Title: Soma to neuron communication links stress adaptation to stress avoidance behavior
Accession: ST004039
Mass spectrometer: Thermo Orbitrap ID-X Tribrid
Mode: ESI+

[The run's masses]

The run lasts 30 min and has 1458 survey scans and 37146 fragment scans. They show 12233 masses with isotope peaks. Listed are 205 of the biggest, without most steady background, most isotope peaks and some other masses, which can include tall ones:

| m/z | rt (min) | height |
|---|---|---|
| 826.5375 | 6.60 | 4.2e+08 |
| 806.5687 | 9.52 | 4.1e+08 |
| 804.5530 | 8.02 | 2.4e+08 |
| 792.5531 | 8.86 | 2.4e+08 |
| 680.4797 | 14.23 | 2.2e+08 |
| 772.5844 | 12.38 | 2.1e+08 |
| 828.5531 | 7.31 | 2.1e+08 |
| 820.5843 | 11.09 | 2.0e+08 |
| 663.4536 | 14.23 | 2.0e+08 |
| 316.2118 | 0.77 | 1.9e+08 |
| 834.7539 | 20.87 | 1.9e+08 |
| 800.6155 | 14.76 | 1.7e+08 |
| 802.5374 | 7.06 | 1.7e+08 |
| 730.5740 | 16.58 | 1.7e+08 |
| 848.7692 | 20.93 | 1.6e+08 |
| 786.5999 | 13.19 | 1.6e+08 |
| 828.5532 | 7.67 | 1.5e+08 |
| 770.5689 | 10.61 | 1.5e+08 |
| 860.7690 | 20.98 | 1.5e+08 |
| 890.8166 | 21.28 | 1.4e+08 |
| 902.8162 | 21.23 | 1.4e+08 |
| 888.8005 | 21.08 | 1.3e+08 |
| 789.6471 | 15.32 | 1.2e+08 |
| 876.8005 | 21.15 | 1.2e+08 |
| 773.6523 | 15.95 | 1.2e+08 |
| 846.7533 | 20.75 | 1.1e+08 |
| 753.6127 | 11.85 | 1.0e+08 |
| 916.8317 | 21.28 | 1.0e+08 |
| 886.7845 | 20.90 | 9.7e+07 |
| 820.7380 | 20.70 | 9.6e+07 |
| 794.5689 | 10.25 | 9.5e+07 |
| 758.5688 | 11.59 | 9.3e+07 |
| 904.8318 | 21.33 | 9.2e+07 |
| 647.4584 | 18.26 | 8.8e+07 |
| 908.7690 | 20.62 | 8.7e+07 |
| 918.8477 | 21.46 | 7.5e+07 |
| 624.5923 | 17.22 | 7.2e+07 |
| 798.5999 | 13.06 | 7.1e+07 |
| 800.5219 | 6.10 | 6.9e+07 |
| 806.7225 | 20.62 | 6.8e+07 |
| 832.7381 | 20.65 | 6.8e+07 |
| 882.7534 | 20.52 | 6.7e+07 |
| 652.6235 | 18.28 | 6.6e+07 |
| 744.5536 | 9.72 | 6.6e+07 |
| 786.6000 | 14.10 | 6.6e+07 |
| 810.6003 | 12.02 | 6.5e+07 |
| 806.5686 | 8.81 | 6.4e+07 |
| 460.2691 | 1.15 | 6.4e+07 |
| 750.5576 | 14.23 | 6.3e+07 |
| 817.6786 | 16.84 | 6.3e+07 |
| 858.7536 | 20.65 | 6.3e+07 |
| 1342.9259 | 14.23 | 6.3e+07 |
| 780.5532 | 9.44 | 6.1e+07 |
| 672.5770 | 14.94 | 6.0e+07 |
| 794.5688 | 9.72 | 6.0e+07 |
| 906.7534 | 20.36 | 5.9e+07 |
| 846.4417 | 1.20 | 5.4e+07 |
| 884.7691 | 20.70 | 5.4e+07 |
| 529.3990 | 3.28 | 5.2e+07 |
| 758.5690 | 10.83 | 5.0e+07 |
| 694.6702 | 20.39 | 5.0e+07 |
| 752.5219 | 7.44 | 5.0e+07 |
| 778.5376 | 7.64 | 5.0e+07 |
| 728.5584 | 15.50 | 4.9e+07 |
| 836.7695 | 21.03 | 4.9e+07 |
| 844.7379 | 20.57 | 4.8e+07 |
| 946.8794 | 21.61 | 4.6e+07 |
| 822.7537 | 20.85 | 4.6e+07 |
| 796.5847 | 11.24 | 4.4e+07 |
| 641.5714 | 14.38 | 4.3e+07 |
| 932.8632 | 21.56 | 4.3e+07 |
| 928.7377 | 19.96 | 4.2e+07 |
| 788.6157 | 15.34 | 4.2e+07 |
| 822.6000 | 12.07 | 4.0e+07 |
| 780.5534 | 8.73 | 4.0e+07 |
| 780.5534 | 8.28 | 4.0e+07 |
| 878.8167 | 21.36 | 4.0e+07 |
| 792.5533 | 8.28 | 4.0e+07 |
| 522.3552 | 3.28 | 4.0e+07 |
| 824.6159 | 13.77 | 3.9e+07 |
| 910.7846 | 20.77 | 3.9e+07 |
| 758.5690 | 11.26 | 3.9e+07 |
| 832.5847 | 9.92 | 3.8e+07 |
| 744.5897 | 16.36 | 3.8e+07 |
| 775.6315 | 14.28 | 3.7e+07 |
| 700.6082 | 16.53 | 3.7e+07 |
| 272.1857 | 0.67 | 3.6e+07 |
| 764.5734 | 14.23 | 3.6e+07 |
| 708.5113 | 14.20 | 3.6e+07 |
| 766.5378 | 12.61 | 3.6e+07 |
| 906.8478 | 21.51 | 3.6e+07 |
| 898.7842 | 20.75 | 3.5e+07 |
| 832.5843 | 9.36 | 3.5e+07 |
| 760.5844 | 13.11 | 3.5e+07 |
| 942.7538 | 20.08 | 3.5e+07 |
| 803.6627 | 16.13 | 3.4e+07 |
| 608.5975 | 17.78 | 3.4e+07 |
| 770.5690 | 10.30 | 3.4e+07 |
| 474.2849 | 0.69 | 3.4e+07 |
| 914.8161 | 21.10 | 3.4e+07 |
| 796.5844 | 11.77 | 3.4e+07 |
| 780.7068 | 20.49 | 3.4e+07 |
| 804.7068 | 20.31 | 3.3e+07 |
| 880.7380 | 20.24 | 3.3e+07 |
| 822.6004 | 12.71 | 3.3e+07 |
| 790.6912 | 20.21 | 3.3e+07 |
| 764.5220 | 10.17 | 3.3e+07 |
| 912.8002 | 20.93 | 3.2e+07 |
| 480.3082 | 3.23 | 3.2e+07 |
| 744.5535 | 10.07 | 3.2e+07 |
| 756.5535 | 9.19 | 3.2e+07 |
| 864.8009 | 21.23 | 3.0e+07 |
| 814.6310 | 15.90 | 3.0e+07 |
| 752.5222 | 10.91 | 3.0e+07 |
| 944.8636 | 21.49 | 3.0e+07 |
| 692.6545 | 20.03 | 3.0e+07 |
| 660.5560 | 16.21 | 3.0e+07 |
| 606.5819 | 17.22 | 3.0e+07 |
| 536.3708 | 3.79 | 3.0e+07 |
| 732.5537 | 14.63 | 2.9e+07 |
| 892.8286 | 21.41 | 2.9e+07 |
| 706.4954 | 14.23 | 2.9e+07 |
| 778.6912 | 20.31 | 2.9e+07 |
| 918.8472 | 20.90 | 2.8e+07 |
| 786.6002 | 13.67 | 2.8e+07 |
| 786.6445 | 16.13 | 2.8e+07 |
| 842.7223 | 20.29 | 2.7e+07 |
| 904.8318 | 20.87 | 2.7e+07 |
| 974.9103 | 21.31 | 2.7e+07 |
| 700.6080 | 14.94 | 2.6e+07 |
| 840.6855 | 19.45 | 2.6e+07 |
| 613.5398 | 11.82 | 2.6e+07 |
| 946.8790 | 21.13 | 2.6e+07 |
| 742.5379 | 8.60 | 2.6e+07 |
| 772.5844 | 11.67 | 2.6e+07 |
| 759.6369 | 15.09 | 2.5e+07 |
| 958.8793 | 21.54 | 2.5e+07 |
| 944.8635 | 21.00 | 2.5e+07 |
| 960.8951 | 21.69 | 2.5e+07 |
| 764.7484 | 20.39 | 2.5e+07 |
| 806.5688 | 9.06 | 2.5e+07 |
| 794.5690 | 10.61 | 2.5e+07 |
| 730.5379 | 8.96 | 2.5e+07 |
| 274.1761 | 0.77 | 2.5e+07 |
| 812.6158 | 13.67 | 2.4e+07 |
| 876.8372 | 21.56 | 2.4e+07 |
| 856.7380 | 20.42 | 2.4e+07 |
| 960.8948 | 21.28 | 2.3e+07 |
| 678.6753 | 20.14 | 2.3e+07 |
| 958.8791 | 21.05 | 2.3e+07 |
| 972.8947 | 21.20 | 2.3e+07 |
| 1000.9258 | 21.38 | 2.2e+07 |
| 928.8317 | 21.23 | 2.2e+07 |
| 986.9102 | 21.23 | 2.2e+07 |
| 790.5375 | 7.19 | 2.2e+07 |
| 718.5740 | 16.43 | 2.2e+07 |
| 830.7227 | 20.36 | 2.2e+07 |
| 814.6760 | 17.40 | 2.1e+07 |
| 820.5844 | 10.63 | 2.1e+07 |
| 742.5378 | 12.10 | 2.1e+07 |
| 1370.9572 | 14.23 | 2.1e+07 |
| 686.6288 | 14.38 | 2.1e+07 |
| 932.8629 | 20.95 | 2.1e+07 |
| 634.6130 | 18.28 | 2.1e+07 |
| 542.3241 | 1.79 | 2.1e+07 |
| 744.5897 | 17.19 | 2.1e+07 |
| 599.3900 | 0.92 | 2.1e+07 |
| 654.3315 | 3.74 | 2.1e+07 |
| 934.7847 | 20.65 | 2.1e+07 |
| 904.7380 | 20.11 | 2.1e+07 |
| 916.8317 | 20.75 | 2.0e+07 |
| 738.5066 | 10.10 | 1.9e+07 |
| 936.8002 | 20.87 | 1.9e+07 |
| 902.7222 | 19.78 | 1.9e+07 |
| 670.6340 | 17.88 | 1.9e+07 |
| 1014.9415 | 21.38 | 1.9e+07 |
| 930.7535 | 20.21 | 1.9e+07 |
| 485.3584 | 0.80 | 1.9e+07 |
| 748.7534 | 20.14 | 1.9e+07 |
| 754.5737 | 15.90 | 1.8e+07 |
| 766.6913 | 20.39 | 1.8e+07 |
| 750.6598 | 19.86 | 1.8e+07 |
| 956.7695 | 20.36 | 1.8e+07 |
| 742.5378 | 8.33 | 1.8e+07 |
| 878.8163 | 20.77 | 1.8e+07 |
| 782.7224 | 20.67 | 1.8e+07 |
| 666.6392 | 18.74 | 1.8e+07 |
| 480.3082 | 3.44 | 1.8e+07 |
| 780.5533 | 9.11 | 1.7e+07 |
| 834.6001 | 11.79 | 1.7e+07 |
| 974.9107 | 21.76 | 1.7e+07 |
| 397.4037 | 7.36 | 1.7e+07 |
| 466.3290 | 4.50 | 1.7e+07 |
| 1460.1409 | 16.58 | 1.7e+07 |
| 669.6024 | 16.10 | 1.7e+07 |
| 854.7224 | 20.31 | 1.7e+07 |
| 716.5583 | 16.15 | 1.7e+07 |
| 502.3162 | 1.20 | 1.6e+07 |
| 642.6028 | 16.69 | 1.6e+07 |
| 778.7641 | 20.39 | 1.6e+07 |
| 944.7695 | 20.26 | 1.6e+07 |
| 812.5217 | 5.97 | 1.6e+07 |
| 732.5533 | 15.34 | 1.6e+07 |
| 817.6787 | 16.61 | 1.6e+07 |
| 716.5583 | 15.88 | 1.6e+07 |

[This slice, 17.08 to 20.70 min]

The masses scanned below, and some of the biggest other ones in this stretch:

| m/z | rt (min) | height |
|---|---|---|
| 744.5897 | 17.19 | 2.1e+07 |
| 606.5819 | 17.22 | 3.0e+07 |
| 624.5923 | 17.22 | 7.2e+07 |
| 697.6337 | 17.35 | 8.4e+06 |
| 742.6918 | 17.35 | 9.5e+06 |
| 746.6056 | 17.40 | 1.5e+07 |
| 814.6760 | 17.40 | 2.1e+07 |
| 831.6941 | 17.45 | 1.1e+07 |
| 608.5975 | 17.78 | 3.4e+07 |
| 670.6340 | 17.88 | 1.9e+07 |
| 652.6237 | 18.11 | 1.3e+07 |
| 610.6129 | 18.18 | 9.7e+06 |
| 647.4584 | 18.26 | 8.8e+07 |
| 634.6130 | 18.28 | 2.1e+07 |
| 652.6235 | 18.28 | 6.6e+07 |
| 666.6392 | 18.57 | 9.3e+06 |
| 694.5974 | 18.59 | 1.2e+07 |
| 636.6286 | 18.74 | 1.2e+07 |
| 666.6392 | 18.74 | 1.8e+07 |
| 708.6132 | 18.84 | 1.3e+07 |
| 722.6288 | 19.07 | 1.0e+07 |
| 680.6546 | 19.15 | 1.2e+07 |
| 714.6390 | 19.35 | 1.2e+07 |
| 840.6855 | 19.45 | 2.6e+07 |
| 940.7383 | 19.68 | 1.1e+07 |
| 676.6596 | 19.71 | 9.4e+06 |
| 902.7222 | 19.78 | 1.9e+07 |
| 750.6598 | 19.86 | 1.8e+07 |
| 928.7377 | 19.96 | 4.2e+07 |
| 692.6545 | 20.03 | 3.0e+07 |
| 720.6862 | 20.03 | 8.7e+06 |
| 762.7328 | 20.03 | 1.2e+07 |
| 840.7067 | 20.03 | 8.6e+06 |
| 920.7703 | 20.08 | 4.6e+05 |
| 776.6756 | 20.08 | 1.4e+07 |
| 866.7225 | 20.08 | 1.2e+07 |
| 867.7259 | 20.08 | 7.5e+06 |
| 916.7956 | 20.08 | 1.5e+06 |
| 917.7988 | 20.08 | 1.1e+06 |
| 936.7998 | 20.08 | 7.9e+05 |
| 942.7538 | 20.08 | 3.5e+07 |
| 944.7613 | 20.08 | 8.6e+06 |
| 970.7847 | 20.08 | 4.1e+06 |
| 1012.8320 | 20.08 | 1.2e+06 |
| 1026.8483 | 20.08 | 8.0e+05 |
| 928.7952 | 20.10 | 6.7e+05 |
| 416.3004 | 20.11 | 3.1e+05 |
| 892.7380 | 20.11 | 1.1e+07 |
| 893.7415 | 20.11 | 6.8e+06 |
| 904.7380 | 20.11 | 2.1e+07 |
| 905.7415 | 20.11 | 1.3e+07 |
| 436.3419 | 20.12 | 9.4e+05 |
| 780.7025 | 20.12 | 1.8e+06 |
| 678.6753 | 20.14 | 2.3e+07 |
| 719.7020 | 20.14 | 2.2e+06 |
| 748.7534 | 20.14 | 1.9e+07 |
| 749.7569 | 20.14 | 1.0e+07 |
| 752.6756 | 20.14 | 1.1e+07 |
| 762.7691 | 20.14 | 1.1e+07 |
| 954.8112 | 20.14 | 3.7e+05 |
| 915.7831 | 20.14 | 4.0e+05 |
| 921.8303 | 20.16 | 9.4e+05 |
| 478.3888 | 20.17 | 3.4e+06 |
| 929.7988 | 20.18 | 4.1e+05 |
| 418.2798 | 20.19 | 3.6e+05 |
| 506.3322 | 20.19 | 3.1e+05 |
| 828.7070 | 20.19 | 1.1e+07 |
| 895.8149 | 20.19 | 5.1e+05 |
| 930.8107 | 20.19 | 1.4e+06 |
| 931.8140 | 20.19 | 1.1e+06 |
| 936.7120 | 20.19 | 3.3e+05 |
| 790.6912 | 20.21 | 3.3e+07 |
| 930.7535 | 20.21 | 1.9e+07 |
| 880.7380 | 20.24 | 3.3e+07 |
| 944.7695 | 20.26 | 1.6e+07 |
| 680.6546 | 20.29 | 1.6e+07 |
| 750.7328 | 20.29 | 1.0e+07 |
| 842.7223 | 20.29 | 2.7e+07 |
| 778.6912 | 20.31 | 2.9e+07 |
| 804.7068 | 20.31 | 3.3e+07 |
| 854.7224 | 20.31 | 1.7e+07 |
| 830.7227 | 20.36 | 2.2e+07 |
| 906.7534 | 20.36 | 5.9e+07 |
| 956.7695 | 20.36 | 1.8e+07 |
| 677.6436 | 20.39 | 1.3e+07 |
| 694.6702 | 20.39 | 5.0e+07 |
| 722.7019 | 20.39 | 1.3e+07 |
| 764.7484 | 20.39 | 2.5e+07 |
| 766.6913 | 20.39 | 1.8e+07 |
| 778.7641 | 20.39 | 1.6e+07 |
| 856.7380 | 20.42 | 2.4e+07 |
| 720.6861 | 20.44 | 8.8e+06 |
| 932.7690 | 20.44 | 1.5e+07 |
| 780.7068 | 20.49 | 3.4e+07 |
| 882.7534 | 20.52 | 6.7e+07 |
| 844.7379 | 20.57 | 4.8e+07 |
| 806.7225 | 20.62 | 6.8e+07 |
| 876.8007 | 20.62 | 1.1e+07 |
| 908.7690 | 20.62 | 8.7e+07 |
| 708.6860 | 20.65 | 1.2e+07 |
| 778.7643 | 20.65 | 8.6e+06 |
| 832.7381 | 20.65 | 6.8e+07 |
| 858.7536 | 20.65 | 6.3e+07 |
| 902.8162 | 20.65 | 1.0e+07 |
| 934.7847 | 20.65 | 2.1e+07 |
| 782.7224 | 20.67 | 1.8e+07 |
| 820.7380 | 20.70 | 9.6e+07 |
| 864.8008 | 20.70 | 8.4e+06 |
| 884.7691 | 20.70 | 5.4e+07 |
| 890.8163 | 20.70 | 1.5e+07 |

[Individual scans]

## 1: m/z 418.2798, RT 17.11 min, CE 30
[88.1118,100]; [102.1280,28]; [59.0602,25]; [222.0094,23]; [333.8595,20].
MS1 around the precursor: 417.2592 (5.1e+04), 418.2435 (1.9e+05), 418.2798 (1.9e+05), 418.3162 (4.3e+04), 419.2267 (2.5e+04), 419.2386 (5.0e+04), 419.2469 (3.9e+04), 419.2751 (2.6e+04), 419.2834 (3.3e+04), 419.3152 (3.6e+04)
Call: By mass alone: 88.1118 C5H14N+, 59.0602 C2H7N2+. The spectrum may be mixed.

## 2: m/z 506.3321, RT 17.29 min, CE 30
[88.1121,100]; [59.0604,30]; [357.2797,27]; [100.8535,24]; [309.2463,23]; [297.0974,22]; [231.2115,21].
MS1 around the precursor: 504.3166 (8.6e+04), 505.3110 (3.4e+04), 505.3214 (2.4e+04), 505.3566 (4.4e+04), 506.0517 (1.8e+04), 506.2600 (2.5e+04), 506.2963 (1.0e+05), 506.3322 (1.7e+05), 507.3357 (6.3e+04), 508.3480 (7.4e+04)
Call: By mass alone: 88.1121 C5H14N+, 59.0604 C2H7N2+.

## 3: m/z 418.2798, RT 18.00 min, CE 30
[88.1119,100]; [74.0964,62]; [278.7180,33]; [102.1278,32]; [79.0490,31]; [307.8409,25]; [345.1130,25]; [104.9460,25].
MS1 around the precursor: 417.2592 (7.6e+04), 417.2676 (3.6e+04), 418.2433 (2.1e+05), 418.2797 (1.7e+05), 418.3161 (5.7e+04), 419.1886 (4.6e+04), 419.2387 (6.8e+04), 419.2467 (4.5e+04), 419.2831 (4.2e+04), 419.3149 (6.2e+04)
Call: Tentative composition C21H40NO7+. A better scan would help confirm this. The spectrum may be mixed.
Peaks:
- 74.0964 = C4H12N+
- 88.1119 = C5H14N+
- 102.1278 = C6H16N+

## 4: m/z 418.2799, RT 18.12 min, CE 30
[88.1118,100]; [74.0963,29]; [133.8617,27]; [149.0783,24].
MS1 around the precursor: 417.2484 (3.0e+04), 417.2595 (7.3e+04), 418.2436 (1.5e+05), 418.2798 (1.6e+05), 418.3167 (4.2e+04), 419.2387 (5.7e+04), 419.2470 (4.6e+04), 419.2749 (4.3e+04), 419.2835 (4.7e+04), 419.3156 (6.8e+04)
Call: Tentative composition C21H40NO7+. A better scan would help confirm this. The spectrum may be mixed.
Peaks:
- 74.0963 = C4H12N+
- 88.1118 = C5H14N+

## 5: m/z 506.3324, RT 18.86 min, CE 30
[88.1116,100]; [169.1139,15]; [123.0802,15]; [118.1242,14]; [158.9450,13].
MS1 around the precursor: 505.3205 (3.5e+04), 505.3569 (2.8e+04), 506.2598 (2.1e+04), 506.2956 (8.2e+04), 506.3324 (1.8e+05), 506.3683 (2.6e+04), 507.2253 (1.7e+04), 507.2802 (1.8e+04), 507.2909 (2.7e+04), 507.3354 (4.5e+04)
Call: By mass alone: 123.0802 C8H11O+, 88.1116 C5H14N+.

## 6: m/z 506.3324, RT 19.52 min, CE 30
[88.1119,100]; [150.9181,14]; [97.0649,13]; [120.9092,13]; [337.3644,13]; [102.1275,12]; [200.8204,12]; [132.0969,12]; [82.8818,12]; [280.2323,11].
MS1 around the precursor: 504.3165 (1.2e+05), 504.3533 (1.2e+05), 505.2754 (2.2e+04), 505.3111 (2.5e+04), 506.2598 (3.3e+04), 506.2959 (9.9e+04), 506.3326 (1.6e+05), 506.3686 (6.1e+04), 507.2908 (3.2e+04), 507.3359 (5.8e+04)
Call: By mass alone: 102.1275 C6H16N+, 97.0649 C6H9O+, 88.1119 C5H14N+. Candidate ion formulas, none certain: C25H48NO9+, score 0.29. The spectrum may be mixed.

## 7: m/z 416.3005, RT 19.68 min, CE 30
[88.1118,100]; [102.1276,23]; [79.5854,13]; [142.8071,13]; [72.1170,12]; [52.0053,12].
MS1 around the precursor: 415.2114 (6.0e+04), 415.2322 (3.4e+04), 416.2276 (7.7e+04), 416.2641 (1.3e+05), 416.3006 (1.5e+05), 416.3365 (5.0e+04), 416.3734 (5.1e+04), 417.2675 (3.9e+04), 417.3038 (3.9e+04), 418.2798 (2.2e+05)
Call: Tentative composition C22H42NO6+. A better scan would help confirm this. The spectrum may be mixed.
Peaks:
- 88.1118 = C5H14N+
- 102.1276 = C6H16N+

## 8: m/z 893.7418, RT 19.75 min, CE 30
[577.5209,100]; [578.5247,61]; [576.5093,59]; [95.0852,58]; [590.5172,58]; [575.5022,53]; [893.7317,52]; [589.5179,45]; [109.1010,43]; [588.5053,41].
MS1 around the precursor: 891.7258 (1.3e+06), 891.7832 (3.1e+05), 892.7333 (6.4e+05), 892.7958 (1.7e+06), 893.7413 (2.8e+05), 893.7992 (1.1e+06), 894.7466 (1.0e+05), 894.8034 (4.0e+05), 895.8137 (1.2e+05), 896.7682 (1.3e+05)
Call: Tentative composition C57H98NO6+. What was isolated is the M+1 isotope of that ion. The spectrum may be mixed.

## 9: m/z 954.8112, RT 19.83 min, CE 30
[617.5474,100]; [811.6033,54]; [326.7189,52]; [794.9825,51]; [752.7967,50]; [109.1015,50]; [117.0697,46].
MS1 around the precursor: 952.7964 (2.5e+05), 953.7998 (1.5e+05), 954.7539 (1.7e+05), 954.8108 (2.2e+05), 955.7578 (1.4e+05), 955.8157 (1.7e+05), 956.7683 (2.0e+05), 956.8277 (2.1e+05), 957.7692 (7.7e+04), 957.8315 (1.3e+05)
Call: A weak lead: HexCer 54:5;O2, C60H109NO8, [M+H-H2O]+.

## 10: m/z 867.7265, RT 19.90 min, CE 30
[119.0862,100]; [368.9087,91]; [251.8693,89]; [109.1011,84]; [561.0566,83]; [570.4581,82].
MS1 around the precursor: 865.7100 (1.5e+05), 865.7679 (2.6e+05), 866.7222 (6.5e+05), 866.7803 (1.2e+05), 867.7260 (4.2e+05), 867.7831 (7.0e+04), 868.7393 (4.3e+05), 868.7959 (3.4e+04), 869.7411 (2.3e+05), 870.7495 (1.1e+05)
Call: Ion formula C55H96NO6+; adduct and structure open. What was isolated is the M+1 isotope of that ion.

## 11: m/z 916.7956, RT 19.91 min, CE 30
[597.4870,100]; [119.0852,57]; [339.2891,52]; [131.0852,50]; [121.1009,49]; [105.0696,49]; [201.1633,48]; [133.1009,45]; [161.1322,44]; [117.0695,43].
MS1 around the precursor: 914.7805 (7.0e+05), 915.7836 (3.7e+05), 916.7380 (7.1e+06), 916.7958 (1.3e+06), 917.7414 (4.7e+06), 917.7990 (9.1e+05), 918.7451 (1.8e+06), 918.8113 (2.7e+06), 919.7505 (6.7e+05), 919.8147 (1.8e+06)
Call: Tentative composition C57H106NO7+. The spectrum may be mixed.
Peaks:
- 105.0696 = C8H9+
- 117.0695 = C9H9+
- 119.0852 = C9H11+
- 121.1009 = C9H13+
- 131.0852 = C10H11+
- 133.1009 = C10H13+
- 161.1322 = C12H17+
- 201.1633 = C15H21+
- 339.2891 = C21H39O3+

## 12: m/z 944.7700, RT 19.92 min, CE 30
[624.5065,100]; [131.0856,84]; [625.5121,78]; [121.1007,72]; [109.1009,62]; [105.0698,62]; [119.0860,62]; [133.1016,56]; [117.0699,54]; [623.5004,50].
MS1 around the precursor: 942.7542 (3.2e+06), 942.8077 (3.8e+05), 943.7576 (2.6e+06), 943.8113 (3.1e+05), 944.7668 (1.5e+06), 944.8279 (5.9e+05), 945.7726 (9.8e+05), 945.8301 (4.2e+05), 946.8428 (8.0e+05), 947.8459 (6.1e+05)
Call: Ion formula C61H102NO6+; adduct and structure open. Likely class: Glycerolipids.
Peaks:
- 105.0698 = C8H9+
- 109.1009 = C8H13+
- 117.0699 = C9H9+
- 119.0860 = C9H11+
- 121.1007 = C9H13+
- 131.0856 = C10H11+
- 133.1016 = C10H13+
- 623.5004 = C41H67O4+

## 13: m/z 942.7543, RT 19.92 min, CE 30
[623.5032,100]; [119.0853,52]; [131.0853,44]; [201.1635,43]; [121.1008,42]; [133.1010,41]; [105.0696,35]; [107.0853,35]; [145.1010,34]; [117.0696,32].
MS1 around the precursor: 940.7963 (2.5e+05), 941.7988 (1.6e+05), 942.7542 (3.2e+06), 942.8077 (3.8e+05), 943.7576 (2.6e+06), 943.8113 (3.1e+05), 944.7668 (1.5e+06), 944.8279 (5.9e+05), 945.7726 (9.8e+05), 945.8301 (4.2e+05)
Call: triacylglycerol; TG 58:11; C61H96O6; [M+NH4]+. Only the total of carbons and double bonds is known.
Peaks:
- 105.0696 = C8H9+
- 107.0853 = C8H11+
- 117.0696 = C9H9+
- 119.0853 = C9H11+
- 121.1008 = C9H13+
- 131.0853 = C10H11+
- 133.1010 = C10H13+
- 145.1010 = C11H13+
- 201.1635 = C15H21+
- 623.5032 = C41H67O4+

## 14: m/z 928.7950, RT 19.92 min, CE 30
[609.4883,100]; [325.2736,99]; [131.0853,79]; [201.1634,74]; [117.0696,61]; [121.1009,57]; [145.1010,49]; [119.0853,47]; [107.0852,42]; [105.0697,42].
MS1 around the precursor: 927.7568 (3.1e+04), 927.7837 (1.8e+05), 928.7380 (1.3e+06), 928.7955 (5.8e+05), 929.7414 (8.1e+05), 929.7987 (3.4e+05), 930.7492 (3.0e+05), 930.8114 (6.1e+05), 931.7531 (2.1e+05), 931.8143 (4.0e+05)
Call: By mass alone: 145.1010 C11H13+, 131.0853 C10H11+, 121.1009 C9H13+, 119.0853 C9H11+, 117.0696 C9H9+, 107.0852 C8H11+, 105.0697 C8H9+. The spectrum may be mixed.

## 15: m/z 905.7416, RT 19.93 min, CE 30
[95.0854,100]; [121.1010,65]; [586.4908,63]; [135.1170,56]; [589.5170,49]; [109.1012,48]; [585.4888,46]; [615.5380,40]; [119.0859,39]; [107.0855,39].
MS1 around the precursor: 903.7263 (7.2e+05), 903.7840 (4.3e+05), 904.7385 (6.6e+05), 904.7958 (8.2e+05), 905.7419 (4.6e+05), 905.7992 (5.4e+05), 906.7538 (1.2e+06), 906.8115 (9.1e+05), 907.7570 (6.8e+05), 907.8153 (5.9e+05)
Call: Ion formula C58H98NO6+; adduct and structure open. Likely class: Glycerolipids. What was isolated is the M+1 isotope of that ion. The spectrum may be mixed.

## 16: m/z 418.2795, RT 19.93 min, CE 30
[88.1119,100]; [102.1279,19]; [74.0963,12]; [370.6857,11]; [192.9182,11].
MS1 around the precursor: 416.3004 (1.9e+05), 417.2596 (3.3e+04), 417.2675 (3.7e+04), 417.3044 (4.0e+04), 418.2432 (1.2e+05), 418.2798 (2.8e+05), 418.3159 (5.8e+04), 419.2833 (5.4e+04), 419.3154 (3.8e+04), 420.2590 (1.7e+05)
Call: Tentative composition C21H40NO7+. A better scan would help confirm this.
Peaks:
- 74.0963 = C4H12N+
- 88.1119 = C5H14N+
- 102.1279 = C6H16N+

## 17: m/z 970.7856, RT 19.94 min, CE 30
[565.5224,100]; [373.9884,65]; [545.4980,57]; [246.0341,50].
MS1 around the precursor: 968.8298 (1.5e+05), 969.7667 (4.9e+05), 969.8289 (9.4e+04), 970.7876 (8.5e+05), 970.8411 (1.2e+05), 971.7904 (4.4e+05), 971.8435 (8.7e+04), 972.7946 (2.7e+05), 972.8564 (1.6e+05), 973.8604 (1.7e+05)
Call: Tentative composition C63H104NO6+.

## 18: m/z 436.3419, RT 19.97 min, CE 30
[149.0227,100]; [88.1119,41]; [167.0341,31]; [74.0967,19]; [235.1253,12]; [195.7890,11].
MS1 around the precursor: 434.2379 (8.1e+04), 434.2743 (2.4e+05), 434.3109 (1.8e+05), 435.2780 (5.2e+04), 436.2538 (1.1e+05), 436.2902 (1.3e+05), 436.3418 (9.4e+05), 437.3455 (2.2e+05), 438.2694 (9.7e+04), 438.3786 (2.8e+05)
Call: Ion formula C26H46NO4+; adduct and structure open. Likely class: Benzene and substituted derivatives.
Peaks:
- 149.0227 = C8H5O3+
- 167.0341 = C8H7O4+

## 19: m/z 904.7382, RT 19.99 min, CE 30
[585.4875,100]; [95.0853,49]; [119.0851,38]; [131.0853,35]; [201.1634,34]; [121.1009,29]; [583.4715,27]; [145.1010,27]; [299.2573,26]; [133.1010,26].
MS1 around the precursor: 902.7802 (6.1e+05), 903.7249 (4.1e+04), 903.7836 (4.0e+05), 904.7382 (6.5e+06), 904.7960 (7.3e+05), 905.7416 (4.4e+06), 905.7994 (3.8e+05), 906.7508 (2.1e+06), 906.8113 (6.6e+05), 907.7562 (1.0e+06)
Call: [M+NH4]+ of TG 55:9, C58H94O6 (rule-based lipid annotation).
Peaks:
- 95.0853 = C7H11+
- 119.0851 = C9H11+
- 121.1009 = C9H13+
- 131.0853 = C10H11+
- 133.1010 = C10H13+
- 145.1010 = C11H13+
- 201.1634 = C15H21+
- 299.2573 = C18H35O3+
- 583.4715 = C38H63O4+
- 585.4875 = C38H65O4+

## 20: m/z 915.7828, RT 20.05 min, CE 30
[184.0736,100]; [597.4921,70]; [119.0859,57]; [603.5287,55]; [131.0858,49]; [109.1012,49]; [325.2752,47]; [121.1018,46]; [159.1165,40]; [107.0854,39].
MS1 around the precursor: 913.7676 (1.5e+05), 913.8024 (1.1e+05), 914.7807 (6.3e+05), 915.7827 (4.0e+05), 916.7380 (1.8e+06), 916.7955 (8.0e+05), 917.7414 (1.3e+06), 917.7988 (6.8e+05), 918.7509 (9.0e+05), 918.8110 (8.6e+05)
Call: By mass alone: 159.1165 C12H15+, 109.1012 C8H13+, 107.0854 C8H11+.

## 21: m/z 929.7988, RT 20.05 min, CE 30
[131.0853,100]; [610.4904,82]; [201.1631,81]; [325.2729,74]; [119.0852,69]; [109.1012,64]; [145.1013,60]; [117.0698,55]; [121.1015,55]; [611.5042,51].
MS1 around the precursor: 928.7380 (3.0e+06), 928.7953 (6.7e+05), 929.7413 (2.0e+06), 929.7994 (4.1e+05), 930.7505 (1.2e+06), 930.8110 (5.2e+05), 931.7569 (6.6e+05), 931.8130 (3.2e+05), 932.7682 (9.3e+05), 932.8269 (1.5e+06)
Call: By mass alone: 145.1013 C11H13+, 131.0853 C10H11+, 119.0852 C9H11+, 117.0698 C9H9+, 109.1012 C8H13+. The spectrum may be mixed.

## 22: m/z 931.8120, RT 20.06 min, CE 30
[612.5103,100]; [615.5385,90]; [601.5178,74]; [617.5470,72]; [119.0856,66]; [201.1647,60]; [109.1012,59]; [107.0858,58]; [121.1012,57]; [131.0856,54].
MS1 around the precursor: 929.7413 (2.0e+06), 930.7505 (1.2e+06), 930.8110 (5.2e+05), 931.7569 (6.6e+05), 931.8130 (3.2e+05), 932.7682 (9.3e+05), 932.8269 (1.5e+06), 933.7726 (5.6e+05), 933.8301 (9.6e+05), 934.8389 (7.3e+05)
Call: By mass alone: 131.0856 C10H11+, 121.1012 C9H13+, 119.0856 C9H11+, 109.1012 C8H13+. The spectrum may be mixed.

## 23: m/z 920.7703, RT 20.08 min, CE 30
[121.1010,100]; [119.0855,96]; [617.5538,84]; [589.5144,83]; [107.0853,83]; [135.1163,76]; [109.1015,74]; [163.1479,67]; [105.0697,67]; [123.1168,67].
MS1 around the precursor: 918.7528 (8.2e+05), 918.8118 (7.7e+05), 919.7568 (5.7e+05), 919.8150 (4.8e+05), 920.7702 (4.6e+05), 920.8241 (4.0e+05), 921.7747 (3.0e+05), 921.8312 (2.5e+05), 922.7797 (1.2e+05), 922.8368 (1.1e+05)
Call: C59H102NO6+; most likely C59H98O6 as [M+NH4]+. No structure assigned. Likely class: Glycerolipids.
Peaks:
- 105.0697 = C8H9+
- 107.0853 = C8H11+
- 109.1015 = C8H13+
- 119.0855 = C9H11+
- 121.1010 = C9H13+
- 123.1168 = C9H15+
- 135.1163 = C10H15+
- 163.1479 = C12H19+

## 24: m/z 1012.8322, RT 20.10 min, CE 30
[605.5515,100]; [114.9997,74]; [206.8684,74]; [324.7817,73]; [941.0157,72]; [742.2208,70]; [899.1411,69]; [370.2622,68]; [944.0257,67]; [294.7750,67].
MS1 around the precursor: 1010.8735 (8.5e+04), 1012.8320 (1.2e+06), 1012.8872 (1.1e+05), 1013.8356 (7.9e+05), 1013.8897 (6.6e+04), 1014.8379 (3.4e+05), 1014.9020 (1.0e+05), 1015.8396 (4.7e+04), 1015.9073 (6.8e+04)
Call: Ion formula C59H115NO9P+; adduct and structure open. A better scan would help confirm this. Some main peaks are unassigned, so the spectrum may be mixed.

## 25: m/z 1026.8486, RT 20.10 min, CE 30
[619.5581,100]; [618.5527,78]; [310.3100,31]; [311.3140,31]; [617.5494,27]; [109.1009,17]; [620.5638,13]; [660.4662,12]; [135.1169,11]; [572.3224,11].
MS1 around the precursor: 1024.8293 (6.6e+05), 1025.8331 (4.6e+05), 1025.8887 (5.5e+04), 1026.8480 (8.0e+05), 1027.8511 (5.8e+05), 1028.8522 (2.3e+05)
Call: By mass alone: 135.1169 C10H15+, 109.1009 C8H13+.

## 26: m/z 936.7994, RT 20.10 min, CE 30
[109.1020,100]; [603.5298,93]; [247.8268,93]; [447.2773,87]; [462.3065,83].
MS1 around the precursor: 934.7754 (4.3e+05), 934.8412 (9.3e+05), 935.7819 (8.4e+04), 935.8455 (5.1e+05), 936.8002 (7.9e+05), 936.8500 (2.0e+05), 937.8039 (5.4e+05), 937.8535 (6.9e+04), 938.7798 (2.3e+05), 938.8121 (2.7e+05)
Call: Tentative composition C60H106NO6+. A better scan would help confirm this.

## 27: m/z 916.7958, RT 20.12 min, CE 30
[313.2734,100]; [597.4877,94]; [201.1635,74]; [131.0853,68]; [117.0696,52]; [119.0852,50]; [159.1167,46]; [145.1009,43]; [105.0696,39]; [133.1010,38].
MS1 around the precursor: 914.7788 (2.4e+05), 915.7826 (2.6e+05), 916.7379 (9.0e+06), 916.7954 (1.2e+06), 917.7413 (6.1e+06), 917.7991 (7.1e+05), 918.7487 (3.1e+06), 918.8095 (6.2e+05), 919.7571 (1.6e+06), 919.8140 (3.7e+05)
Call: Tentative composition C57H106NO7+. The spectrum may be mixed.
Peaks:
- 105.0696 = C8H9+
- 117.0696 = C9H9+
- 119.0852 = C9H11+
- 131.0853 = C10H11+
- 133.1010 = C10H13+
- 145.1009 = C11H13+
- 159.1167 = C12H15+
- 201.1635 = C15H21+
- 313.2734 = C19H37O3+

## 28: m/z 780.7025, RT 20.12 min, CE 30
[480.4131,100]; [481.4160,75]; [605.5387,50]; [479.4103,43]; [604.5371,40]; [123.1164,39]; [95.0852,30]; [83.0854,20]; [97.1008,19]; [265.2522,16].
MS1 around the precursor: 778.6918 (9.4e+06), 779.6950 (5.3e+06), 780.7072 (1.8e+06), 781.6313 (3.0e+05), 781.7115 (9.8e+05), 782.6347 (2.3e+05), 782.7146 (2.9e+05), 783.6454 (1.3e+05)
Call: By mass alone: 123.1164 C9H15+, 97.1008 C7H13+, 95.0852 C7H11+, 83.0854 C6H11+.

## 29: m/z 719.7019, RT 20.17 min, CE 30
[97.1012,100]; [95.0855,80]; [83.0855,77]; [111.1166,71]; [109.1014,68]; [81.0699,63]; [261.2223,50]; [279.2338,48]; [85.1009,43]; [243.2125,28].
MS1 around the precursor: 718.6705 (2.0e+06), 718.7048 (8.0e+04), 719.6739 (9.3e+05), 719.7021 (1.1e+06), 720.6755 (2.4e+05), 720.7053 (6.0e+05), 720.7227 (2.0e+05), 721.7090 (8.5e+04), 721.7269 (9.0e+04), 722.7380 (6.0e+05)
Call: Ion formula C46H91N2O3+; adduct and structure open. This ion alone may not settle the call.
Peaks:
- 81.0699 = C6H9+
- 83.0855 = C6H11+
- 85.1009 = C6H13+
- 95.0855 = C7H11+
- 97.1012 = C7H13+
- 109.1014 = C8H13+
- 111.1166 = C8H15+

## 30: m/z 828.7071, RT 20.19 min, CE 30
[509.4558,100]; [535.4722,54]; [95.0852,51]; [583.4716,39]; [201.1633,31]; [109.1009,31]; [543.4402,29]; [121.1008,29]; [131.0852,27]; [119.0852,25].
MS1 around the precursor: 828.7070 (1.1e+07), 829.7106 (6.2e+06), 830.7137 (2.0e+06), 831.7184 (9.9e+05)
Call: Level 3: TG 49:5 | C52H90O6 | [M+NH4]+.
Peaks:
- 95.0852 = C7H11+
- 109.1009 = C8H13+
- 119.0852 = C9H11+
- 121.1008 = C9H13+
- 131.0852 = C10H11+
- 201.1633 = C15H21+
- 509.4558 = C32H61O4+
- 535.4722 = C34H63O4+
- 543.4402 = C35H59O4+
- 583.4716 = C38H63O4+

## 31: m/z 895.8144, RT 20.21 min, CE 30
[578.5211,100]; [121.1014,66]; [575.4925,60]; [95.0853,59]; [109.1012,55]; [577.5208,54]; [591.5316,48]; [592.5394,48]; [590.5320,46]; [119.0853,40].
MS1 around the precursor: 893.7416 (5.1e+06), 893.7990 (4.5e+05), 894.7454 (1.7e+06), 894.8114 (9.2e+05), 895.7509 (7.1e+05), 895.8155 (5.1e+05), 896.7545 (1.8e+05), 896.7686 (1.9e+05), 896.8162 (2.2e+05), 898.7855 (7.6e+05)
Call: By mass alone: 121.1014 C9H13+, 119.0853 C9H11+, 109.1012 C8H13+, 95.0853 C7H11+. The spectrum may be mixed.

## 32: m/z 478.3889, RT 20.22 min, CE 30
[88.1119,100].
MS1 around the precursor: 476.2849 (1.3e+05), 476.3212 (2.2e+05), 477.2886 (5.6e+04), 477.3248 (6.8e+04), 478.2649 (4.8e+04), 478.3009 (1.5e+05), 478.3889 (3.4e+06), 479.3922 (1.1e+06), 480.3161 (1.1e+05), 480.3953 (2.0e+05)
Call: Ion formula C29H52NO4+; adduct and structure open. Likely class: Steroids and steroid derivatives.
Peaks:
- 88.1119 = C5H14N+

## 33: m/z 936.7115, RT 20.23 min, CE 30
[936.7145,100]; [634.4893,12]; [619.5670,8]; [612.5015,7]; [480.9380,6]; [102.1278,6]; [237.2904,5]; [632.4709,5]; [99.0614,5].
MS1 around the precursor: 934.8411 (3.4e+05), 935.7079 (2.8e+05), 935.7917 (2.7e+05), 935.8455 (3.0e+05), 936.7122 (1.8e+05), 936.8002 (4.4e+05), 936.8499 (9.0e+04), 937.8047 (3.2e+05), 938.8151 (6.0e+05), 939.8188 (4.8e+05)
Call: Tentative composition C60H96NaO6+. What was isolated is the M+1 isotope of that ion. The spectrum may be mixed.

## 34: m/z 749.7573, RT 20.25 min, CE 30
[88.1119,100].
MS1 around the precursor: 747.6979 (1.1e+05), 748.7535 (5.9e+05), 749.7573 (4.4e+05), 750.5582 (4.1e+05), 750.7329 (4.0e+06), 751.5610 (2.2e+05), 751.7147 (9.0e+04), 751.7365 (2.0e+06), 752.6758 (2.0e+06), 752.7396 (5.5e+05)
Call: Tentative composition C49H98NO3+. What was isolated is the M+1 isotope of that ion.

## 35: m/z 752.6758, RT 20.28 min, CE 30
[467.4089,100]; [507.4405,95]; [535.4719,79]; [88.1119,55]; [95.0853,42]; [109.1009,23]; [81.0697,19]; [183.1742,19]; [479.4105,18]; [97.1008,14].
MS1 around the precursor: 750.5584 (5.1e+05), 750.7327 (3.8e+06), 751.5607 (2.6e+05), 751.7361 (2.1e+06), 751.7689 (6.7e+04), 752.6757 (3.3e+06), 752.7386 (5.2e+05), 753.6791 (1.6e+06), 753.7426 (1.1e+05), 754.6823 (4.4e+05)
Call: Ion formula C46H90NO6+; adduct and structure open. Likely class: Glycerolipids.
Peaks:
- 81.0697 = C6H9+
- 95.0853 = C7H11+
- 97.1008 = C7H13+
- 109.1009 = C8H13+
- 183.1742 = C12H23O+
- 467.4089 = C29H55O4+
- 507.4405 = C32H59O4+
- 535.4719 = C34H63O4+

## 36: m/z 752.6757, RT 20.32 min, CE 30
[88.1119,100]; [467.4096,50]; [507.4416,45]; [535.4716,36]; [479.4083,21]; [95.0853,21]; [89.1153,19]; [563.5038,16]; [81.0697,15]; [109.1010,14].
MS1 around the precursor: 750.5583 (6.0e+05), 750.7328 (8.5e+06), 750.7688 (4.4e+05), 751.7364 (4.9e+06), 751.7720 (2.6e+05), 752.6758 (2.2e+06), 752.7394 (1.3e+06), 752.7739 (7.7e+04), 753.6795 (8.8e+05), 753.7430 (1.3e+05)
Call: Ion formula C46H90NO6+; adduct and structure open.
Peaks:
- 81.0697 = C6H9+
- 95.0853 = C7H11+
- 109.1010 = C8H13+
- 467.4096 = C29H55O4+
- 479.4083 = C30H55O4+
- 535.4716 = C34H63O4+
- 563.5038 = C36H67O4+

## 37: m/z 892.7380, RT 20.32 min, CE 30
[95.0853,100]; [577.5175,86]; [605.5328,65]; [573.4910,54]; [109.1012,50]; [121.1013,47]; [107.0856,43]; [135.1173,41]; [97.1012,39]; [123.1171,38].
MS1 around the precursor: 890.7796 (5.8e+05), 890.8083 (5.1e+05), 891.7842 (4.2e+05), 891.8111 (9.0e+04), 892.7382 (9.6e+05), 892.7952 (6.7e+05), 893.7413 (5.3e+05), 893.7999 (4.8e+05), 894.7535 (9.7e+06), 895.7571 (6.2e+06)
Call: Tentative composition C57H98NO6+.
Peaks:
- 95.0853 = C7H11+
- 97.1012 = C7H13+
- 107.0856 = C8H11+
- 109.1012 = C8H13+
- 121.1013 = C9H13+
- 123.1171 = C9H15+
- 135.1173 = C10H15+
- 577.5175 = C37H69O4+

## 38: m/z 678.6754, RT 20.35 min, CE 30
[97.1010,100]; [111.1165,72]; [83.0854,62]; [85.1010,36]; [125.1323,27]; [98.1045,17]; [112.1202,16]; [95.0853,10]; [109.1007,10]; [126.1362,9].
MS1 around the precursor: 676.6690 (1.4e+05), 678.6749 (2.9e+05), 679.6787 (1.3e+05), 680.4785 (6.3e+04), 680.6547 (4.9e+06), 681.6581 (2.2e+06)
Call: Ion formula C44H88NO3+; adduct and structure open.
Peaks:
- 83.0854 = C6H11+
- 85.1010 = C6H13+
- 95.0853 = C7H11+
- 97.1010 = C7H13+
- 109.1007 = C8H13+
- 111.1165 = C8H15+
- 125.1323 = C9H17+

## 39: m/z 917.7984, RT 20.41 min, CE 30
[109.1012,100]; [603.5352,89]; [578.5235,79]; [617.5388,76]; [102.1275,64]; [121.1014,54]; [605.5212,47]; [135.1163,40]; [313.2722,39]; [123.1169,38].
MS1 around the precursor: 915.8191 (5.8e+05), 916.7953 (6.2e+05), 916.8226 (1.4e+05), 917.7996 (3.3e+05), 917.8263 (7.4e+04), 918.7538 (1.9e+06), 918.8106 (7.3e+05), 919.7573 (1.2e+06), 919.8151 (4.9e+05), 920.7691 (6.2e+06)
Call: Tentative composition C57H106NO7+. What was isolated is the M+1 isotope of that ion.

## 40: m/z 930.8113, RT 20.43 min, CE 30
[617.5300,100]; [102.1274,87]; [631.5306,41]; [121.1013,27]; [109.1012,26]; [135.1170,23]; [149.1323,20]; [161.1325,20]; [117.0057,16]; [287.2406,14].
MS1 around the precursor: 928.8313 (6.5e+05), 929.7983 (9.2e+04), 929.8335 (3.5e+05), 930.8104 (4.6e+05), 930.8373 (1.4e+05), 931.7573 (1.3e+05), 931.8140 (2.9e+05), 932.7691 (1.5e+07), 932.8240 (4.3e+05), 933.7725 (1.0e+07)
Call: By mass alone: 161.1325 C12H17+, 149.1323 C11H17+, 135.1170 C10H15+, 121.1013 C9H13+, 109.1012 C8H13+, 102.1274 C6H16N+.

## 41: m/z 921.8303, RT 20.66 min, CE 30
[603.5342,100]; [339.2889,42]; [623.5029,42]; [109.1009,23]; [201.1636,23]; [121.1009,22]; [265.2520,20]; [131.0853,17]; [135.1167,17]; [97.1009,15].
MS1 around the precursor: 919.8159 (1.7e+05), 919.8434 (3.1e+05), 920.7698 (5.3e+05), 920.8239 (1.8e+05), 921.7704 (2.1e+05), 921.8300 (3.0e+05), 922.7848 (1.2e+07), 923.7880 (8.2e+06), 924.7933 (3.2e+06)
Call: Tentative composition C57H110NO7+.

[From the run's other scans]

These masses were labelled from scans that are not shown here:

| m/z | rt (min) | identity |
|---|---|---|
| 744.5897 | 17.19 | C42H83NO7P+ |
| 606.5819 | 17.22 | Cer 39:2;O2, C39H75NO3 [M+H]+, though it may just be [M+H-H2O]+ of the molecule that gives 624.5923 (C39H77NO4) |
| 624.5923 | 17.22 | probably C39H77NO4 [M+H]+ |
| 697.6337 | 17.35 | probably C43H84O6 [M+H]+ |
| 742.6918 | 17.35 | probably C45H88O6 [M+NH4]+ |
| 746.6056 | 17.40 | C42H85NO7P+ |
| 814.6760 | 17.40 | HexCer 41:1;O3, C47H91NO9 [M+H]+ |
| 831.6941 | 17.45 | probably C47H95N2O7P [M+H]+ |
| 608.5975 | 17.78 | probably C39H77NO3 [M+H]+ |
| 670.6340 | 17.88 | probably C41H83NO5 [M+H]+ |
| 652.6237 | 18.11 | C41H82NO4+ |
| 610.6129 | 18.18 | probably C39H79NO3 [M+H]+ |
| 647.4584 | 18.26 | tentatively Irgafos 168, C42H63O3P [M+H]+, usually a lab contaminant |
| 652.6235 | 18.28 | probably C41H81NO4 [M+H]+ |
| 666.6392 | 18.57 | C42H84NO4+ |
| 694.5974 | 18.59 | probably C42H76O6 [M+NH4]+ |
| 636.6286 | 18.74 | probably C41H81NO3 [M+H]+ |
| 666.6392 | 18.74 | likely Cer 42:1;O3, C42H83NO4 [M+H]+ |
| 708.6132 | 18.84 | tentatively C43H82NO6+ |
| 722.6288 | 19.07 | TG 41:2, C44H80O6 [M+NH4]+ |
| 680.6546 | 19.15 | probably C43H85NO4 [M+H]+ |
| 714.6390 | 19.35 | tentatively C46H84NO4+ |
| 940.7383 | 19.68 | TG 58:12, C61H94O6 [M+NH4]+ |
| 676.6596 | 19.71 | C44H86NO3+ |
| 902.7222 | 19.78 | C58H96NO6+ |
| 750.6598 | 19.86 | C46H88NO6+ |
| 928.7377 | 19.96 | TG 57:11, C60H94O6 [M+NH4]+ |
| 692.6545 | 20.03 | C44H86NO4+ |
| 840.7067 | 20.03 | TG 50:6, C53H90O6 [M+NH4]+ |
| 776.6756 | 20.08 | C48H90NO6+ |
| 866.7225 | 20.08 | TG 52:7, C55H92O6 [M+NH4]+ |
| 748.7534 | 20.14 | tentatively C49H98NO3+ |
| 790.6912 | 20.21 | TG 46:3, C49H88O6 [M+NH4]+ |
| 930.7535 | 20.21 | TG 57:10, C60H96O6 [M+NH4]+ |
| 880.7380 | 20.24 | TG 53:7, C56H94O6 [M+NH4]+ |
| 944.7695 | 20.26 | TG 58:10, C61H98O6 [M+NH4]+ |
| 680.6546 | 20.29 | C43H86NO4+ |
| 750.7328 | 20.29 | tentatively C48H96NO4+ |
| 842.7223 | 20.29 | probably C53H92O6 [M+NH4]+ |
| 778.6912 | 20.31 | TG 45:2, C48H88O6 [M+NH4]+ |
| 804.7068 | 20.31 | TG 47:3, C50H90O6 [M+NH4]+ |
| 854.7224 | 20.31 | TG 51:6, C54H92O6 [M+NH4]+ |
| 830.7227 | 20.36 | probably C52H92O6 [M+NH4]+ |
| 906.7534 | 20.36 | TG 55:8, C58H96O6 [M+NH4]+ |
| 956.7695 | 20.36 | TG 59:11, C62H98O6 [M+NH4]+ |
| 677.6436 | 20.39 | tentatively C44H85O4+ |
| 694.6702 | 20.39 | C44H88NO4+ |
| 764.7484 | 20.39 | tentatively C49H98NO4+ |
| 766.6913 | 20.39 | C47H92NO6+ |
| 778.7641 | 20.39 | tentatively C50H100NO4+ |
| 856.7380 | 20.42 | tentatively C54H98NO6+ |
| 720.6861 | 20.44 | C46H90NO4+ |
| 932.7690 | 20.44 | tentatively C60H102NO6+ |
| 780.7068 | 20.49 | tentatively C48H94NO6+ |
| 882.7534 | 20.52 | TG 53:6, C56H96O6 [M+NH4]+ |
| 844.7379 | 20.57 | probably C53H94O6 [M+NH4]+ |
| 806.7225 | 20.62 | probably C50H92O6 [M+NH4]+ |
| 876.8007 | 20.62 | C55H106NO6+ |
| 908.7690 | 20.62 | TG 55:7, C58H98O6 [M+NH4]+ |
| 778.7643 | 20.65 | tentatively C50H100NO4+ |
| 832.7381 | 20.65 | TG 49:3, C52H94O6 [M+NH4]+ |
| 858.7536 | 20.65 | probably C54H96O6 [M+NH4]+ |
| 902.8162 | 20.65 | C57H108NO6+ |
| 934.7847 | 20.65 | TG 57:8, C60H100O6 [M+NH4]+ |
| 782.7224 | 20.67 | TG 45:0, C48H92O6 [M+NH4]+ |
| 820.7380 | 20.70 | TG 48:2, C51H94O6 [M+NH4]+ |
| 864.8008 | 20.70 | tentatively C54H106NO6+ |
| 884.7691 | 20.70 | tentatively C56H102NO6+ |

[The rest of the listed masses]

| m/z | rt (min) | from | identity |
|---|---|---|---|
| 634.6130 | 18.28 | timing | probably [M+H-H2O]+ of the molecule that gives 652.6235 (C41H81NO4) |
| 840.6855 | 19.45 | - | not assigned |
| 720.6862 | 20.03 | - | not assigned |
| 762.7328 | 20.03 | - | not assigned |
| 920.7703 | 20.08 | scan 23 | probably C59H98O6 [M+NH4]+ |
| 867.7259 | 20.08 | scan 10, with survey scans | probably an isotope peak of 866.7225 |
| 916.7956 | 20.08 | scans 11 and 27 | tentatively C57H106NO7+ (the spectrum may be mixed) |
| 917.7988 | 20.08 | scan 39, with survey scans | probably an isotope peak of 916.7956 |
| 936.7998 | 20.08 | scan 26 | tentatively C60H106NO6+ |
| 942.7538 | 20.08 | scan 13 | TG 58:11, C61H96O6 [M+NH4]+ |
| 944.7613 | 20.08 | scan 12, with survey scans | probably an isotope peak of 942.7538, and not the ion that its scan alone suggests |
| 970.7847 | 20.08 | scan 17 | tentatively C63H104NO6+ |
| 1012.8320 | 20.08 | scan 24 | probably C59H115NO9P+ (the spectrum may be mixed) |
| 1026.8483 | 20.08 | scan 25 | not assigned |
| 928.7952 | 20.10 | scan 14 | not assigned |
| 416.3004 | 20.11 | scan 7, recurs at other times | tentatively C22H42NO6+ (the spectrum may be mixed) (perhaps background, or a peak's tail) |
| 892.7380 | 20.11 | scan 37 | tentatively C57H98NO6+ |
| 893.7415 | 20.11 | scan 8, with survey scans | probably an isotope peak of 892.7380 |
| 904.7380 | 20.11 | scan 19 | TG 55:9, C58H94O6 [M+NH4]+ |
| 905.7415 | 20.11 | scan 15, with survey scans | probably an isotope peak of 904.7380 |
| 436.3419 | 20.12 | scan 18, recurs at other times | C26H46NO4+ (perhaps background, or a peak's tail) |
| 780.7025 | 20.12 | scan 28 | not assigned |
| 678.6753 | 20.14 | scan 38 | C44H88NO3+ |
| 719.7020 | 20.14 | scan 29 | probably C46H91N2O3+ |
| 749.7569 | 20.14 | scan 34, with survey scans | probably an isotope peak of 748.7534 |
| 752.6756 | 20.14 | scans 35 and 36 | C46H90NO6+ |
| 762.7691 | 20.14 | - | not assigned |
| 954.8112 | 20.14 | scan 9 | tentatively HexCer 54:5;O2, C60H109NO8 [M+H-H2O]+ |
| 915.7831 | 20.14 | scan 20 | not assigned |
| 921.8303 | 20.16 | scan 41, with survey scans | probably an isotope peak of 920.8264 |
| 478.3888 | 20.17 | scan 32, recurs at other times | C29H52NO4+ (perhaps background, or a peak's tail) |
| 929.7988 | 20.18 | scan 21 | not assigned |
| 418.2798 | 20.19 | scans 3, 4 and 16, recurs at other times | tentatively C21H40NO7+ (the spectrum may be mixed) (perhaps background, or a peak's tail) |
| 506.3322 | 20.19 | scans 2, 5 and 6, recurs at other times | not assigned (perhaps background, or a peak's tail) |
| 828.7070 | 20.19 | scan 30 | TG 49:5, C52H90O6 [M+NH4]+ |
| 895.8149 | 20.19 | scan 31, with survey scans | probably an isotope peak of 894.8107 |
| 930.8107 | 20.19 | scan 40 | not assigned |
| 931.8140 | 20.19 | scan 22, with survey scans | probably an isotope peak of 930.8107 |
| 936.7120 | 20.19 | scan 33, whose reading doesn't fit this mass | not assigned |
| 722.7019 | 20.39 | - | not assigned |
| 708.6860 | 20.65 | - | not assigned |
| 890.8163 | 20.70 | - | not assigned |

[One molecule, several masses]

- At 18.28 min, 2 masses probably come from one molecule, C41H81NO4: 652.6235 [M+H]+ and 634.6130 [M+H-H2O]+.